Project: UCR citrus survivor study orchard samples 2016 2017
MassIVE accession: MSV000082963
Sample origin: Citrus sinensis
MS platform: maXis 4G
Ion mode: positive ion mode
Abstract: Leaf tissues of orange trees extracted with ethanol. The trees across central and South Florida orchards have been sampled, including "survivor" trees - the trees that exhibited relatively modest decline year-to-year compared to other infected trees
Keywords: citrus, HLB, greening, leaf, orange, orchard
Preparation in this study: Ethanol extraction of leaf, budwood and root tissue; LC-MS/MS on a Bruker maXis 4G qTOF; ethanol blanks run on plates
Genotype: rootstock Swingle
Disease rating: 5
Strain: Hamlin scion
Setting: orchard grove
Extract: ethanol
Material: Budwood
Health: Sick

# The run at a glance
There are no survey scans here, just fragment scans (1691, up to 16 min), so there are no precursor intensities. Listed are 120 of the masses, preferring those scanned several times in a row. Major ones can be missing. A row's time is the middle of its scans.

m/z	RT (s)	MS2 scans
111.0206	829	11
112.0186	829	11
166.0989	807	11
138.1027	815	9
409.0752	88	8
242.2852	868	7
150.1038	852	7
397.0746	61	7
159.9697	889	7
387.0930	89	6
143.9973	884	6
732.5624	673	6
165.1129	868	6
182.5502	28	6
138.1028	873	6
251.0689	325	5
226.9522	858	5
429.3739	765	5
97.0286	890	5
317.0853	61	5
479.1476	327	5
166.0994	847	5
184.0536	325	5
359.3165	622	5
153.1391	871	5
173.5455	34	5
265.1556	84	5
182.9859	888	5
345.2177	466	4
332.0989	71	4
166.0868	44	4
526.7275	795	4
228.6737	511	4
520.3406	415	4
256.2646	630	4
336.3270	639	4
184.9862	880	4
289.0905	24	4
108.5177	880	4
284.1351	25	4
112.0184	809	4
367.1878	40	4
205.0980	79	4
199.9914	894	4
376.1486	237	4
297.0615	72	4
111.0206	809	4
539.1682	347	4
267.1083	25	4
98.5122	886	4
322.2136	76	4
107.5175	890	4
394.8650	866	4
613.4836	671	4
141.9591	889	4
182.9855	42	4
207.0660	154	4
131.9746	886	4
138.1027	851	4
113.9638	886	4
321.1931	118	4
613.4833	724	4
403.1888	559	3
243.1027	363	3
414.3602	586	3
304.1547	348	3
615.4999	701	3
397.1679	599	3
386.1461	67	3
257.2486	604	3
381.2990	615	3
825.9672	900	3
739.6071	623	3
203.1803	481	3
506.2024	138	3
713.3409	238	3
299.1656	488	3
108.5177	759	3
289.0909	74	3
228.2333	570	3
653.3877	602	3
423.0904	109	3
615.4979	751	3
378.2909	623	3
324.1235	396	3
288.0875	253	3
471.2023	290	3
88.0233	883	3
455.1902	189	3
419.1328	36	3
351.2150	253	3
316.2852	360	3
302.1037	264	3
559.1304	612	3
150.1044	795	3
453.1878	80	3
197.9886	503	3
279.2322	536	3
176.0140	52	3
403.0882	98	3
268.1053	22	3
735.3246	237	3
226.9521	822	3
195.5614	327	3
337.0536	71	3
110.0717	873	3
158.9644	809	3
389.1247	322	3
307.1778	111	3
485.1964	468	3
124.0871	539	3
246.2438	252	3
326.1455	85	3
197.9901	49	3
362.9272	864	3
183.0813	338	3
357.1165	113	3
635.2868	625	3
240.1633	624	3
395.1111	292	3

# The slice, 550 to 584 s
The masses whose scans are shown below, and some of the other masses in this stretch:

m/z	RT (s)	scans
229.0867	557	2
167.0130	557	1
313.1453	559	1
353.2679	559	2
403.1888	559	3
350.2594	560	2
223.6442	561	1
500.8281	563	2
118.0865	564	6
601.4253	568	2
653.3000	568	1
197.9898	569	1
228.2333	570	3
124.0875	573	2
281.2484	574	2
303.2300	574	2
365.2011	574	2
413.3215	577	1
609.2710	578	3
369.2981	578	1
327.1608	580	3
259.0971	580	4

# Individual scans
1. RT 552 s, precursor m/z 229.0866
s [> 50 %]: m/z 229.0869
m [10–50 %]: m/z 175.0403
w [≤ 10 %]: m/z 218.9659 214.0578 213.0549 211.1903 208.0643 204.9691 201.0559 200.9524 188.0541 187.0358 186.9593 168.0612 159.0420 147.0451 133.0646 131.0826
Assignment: Ion formula probably C14H13O3+.

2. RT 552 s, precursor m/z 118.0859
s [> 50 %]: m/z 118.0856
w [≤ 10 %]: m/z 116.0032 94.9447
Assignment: Ion formula probably C5H12NO2+. A better scan would help confirm this.

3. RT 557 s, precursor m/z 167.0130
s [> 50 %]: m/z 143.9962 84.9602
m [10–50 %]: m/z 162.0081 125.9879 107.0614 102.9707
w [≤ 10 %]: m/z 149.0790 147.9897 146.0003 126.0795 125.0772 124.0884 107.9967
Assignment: Reads as inorganic or metal-containing ion.

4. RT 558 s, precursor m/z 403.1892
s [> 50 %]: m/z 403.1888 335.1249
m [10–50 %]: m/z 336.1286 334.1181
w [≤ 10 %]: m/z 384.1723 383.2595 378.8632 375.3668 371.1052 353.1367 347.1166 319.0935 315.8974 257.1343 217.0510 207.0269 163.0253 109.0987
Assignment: Likely formula C24H28O4 ([M+Na]+, ion C24H28NaO4+). Another ion of the same compound would help confirm this.
Assigned peaks:
m/z 403.1888 C24H28NaO4+ (precursor)
m/z 335.1249 C19H20NaO4+ loss of C5H8
m/z 319.0935 C18H16NaO4+ loss of C6H12

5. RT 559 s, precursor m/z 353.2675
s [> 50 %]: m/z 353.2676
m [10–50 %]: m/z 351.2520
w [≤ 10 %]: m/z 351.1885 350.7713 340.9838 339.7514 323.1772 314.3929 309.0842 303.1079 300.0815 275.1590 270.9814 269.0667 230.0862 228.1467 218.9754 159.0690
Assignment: The ion is C19H38NaO4+. Another ion of the same compound would help confirm this.

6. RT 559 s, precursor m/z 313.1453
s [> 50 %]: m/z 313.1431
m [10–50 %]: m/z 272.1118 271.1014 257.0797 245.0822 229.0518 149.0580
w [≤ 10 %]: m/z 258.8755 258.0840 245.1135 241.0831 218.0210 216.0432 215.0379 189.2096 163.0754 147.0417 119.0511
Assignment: The ion is C19H21O4+. A better scan would help confirm this.

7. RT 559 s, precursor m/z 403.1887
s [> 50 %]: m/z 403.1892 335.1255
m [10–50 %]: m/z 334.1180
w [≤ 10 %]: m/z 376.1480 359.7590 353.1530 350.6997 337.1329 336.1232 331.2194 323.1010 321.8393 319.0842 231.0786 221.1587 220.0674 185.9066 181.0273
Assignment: Likely formula C24H28O4 ([M+Na]+, ion C24H28NaO4+). A better scan would help confirm this.
Assigned peaks:
m/z 403.1892 C24H28NaO4+ (precursor)
m/z 335.1255 C19H20NaO4+ loss of C5H8
m/z 231.0786 C15H12NaO+
m/z 181.0273 C10H6NaO2+
Chance of each structure for C24H28O4 [M+Na]+:
23% Ponfolin, C=CC(C)(C)Oc1c2c(c(C(C)(C)C=C)c3oc(=O)ccc13)OC(C)(C)C=C2
3% Clausarin, C=CC(C)(C)c1cc2c(O)c3c(c(C(C)(C)C=C)c2oc1=O)OC(C)(C)C=C3
74% other

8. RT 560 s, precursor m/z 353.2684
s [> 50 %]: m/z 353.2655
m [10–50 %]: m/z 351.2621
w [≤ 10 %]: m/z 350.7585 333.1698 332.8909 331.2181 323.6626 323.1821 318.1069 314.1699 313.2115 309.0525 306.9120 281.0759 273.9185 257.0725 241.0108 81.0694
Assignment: Ion formula probably C19H38NaO4+. Another ion of the same compound would help confirm this.

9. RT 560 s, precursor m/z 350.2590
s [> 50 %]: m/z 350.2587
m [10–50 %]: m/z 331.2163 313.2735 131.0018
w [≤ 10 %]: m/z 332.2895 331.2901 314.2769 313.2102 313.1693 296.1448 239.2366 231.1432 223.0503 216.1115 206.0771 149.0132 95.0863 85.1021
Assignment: Low-mass fragments fit 95.0863 C7H11+, 85.1021 C6H13+.

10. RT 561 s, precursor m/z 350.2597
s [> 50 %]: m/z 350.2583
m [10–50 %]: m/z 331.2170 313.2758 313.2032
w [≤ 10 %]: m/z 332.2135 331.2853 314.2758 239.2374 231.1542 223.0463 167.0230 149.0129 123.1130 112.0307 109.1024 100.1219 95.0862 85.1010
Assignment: Low-mass fragments fit 109.1024 C8H13+, 95.0862 C7H11+, 85.1010 C6H13+.

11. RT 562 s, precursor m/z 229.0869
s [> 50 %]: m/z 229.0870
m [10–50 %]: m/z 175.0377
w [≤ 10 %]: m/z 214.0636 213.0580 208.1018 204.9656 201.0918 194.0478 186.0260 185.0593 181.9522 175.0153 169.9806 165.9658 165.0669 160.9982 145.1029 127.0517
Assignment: Ion formula probably C14H13O3+.

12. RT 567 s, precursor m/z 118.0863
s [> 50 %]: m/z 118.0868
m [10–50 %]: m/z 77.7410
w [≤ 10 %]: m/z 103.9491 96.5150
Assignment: Ion formula probably C5H12NO2+. A better scan would help confirm this.

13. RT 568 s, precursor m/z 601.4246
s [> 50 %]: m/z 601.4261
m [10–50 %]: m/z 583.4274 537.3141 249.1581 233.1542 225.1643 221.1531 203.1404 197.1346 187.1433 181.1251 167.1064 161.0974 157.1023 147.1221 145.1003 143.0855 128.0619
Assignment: Ion formula probably C40H57O4+. A better scan would help confirm this. Some main peaks are unassigned, so the spectrum may be mixed.

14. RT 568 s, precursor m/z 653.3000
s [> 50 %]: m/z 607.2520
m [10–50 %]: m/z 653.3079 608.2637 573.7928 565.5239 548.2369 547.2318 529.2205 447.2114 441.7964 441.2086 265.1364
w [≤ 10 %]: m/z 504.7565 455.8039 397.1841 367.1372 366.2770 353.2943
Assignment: Likely formula C37H40N4O7 ([M+H]+, ion C37H41N4O7+). A better scan would help confirm this.
Assigned peaks:
m/z 607.2520 C35H35N4O6+ loss of C2H6O
m/z 548.2369 C30H34N3O7+
m/z 529.2205 C32H33O7+
m/z 265.1364 C17H17N2O+

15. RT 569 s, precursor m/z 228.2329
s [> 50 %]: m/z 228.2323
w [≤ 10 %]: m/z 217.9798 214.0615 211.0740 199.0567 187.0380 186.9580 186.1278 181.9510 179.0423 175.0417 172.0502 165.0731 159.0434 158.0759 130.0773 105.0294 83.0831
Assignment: Ion formula probably C14H30NO+. A better scan would help confirm this.

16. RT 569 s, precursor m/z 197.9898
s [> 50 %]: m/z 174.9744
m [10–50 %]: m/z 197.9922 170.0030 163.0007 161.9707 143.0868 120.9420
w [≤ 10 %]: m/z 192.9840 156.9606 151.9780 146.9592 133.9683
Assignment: Reads as inorganic or metal-containing ion.

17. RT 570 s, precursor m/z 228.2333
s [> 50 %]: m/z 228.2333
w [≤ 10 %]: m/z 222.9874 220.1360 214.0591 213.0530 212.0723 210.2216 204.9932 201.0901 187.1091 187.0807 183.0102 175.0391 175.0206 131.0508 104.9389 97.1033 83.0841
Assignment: The ion is C14H30NO+. A better scan would help confirm this.

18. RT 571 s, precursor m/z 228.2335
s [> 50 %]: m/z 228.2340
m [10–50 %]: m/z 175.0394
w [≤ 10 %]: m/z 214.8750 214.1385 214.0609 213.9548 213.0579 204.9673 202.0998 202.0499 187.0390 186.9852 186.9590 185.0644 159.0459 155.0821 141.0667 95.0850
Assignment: Ion formula probably C14H30NO+. A better scan would help confirm this.

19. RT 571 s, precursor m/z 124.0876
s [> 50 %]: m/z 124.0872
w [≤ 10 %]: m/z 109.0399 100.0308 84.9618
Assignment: Ion formula probably C6H10N3+. A better scan would help confirm this.

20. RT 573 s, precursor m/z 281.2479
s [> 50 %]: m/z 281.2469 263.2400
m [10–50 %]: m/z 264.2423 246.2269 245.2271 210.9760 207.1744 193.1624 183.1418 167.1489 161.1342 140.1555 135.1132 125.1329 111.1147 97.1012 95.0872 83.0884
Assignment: The ion is C18H33O2+.

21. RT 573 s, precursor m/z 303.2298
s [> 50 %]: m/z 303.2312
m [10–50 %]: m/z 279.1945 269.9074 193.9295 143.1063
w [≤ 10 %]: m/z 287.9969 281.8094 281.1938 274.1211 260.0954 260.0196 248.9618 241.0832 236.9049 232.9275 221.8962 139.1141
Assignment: The ion is C18H32NaO2+. Another ion of the same compound would help confirm this.

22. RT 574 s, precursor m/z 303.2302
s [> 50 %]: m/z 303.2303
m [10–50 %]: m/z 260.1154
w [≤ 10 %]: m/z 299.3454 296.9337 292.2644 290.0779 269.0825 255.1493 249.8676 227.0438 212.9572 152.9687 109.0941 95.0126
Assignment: The ion is C18H32NaO2+. Another ion of the same compound would help confirm this.

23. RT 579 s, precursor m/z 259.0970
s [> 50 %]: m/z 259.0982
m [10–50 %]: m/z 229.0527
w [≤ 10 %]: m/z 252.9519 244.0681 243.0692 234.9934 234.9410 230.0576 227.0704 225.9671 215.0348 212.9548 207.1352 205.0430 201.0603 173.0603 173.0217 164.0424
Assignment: Ion formula probably C15H15O4+.

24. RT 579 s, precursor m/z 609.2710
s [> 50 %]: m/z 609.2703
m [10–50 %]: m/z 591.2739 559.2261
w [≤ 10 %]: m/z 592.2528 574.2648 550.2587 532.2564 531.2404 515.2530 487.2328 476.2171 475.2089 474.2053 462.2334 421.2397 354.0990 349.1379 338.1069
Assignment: Ion formula probably C35H37N4O6+. Class: Tetrapyrroles and derivatives. A better scan would help confirm this.
Assigned peaks:
m/z 609.2703 C35H37N4O6+ (precursor)
m/z 531.2404 C33H31N4O3+ loss of C2H6O3
m/z 515.2530 C31H35N2O5+ loss of C4H2N2O
m/z 354.0990 C19H16NO6+

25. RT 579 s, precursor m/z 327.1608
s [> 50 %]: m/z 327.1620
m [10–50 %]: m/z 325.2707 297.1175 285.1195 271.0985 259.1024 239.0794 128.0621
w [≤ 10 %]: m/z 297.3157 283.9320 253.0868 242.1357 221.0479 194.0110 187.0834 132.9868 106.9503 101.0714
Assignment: The ion is C20H23O4+. A better scan would help confirm this.

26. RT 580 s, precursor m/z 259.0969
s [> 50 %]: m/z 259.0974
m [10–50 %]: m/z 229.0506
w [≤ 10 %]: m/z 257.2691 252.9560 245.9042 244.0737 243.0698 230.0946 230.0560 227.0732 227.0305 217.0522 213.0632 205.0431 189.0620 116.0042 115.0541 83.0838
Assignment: The ion is C15H15O4+.

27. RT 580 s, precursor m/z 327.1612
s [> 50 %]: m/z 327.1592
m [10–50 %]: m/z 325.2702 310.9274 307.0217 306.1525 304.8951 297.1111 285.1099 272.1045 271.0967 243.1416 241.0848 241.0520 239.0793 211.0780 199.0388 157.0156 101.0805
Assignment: The ion is C20H23O4+. A better scan would help confirm this.

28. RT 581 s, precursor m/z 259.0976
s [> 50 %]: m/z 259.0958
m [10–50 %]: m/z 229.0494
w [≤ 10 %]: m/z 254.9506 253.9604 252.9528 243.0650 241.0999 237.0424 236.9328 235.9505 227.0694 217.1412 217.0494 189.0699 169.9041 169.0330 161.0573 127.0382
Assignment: The ion is C15H15O4+. A better scan would help confirm this.

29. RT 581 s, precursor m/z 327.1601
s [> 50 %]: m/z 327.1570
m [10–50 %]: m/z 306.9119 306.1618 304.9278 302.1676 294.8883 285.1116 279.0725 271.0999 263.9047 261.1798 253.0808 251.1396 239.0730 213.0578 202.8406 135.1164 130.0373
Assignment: Ion formula probably C20H23O4+. Some main peaks are unassigned, so the spectrum may be mixed.

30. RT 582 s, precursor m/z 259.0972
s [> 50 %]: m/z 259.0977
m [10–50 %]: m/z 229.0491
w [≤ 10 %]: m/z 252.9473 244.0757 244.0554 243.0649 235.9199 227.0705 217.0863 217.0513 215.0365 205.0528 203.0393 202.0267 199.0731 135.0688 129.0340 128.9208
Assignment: Ion formula probably C15H15O4+.

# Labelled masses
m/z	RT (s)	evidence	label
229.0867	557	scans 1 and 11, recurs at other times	tentatively C14H13O3+ (perhaps background, or a peak's tail)
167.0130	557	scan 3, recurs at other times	probably an inorganic or metal-containing ion (perhaps background, or a peak's tail)
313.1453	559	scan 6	probably C19H21O4+
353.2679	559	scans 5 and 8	probably C19H38NaO4+
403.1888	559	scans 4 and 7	probably C24H28O4 [M+Na]+
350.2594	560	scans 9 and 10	unknown
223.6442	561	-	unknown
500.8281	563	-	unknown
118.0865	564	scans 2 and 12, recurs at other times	tentatively C5H12NO2+ (perhaps background, or a peak's tail)
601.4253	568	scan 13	tentatively C40H57O4+ (the spectrum may be mixed)
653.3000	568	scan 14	probably C37H40N4O7 [M+H]+
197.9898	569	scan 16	probably an inorganic or metal-containing ion
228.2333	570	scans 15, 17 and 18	tentatively C14H30NO+
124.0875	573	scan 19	tentatively C6H10N3+
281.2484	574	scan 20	probably C18H33O2+
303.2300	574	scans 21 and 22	probably C18H32NaO2+
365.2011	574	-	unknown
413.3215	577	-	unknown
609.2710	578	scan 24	tentatively C35H37N4O6+
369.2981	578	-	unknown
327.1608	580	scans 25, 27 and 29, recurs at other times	probably C20H23O4+ (perhaps background, or a peak's tail)
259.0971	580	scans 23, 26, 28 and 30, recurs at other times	tentatively C15H15O4+ (perhaps background, or a peak's tail)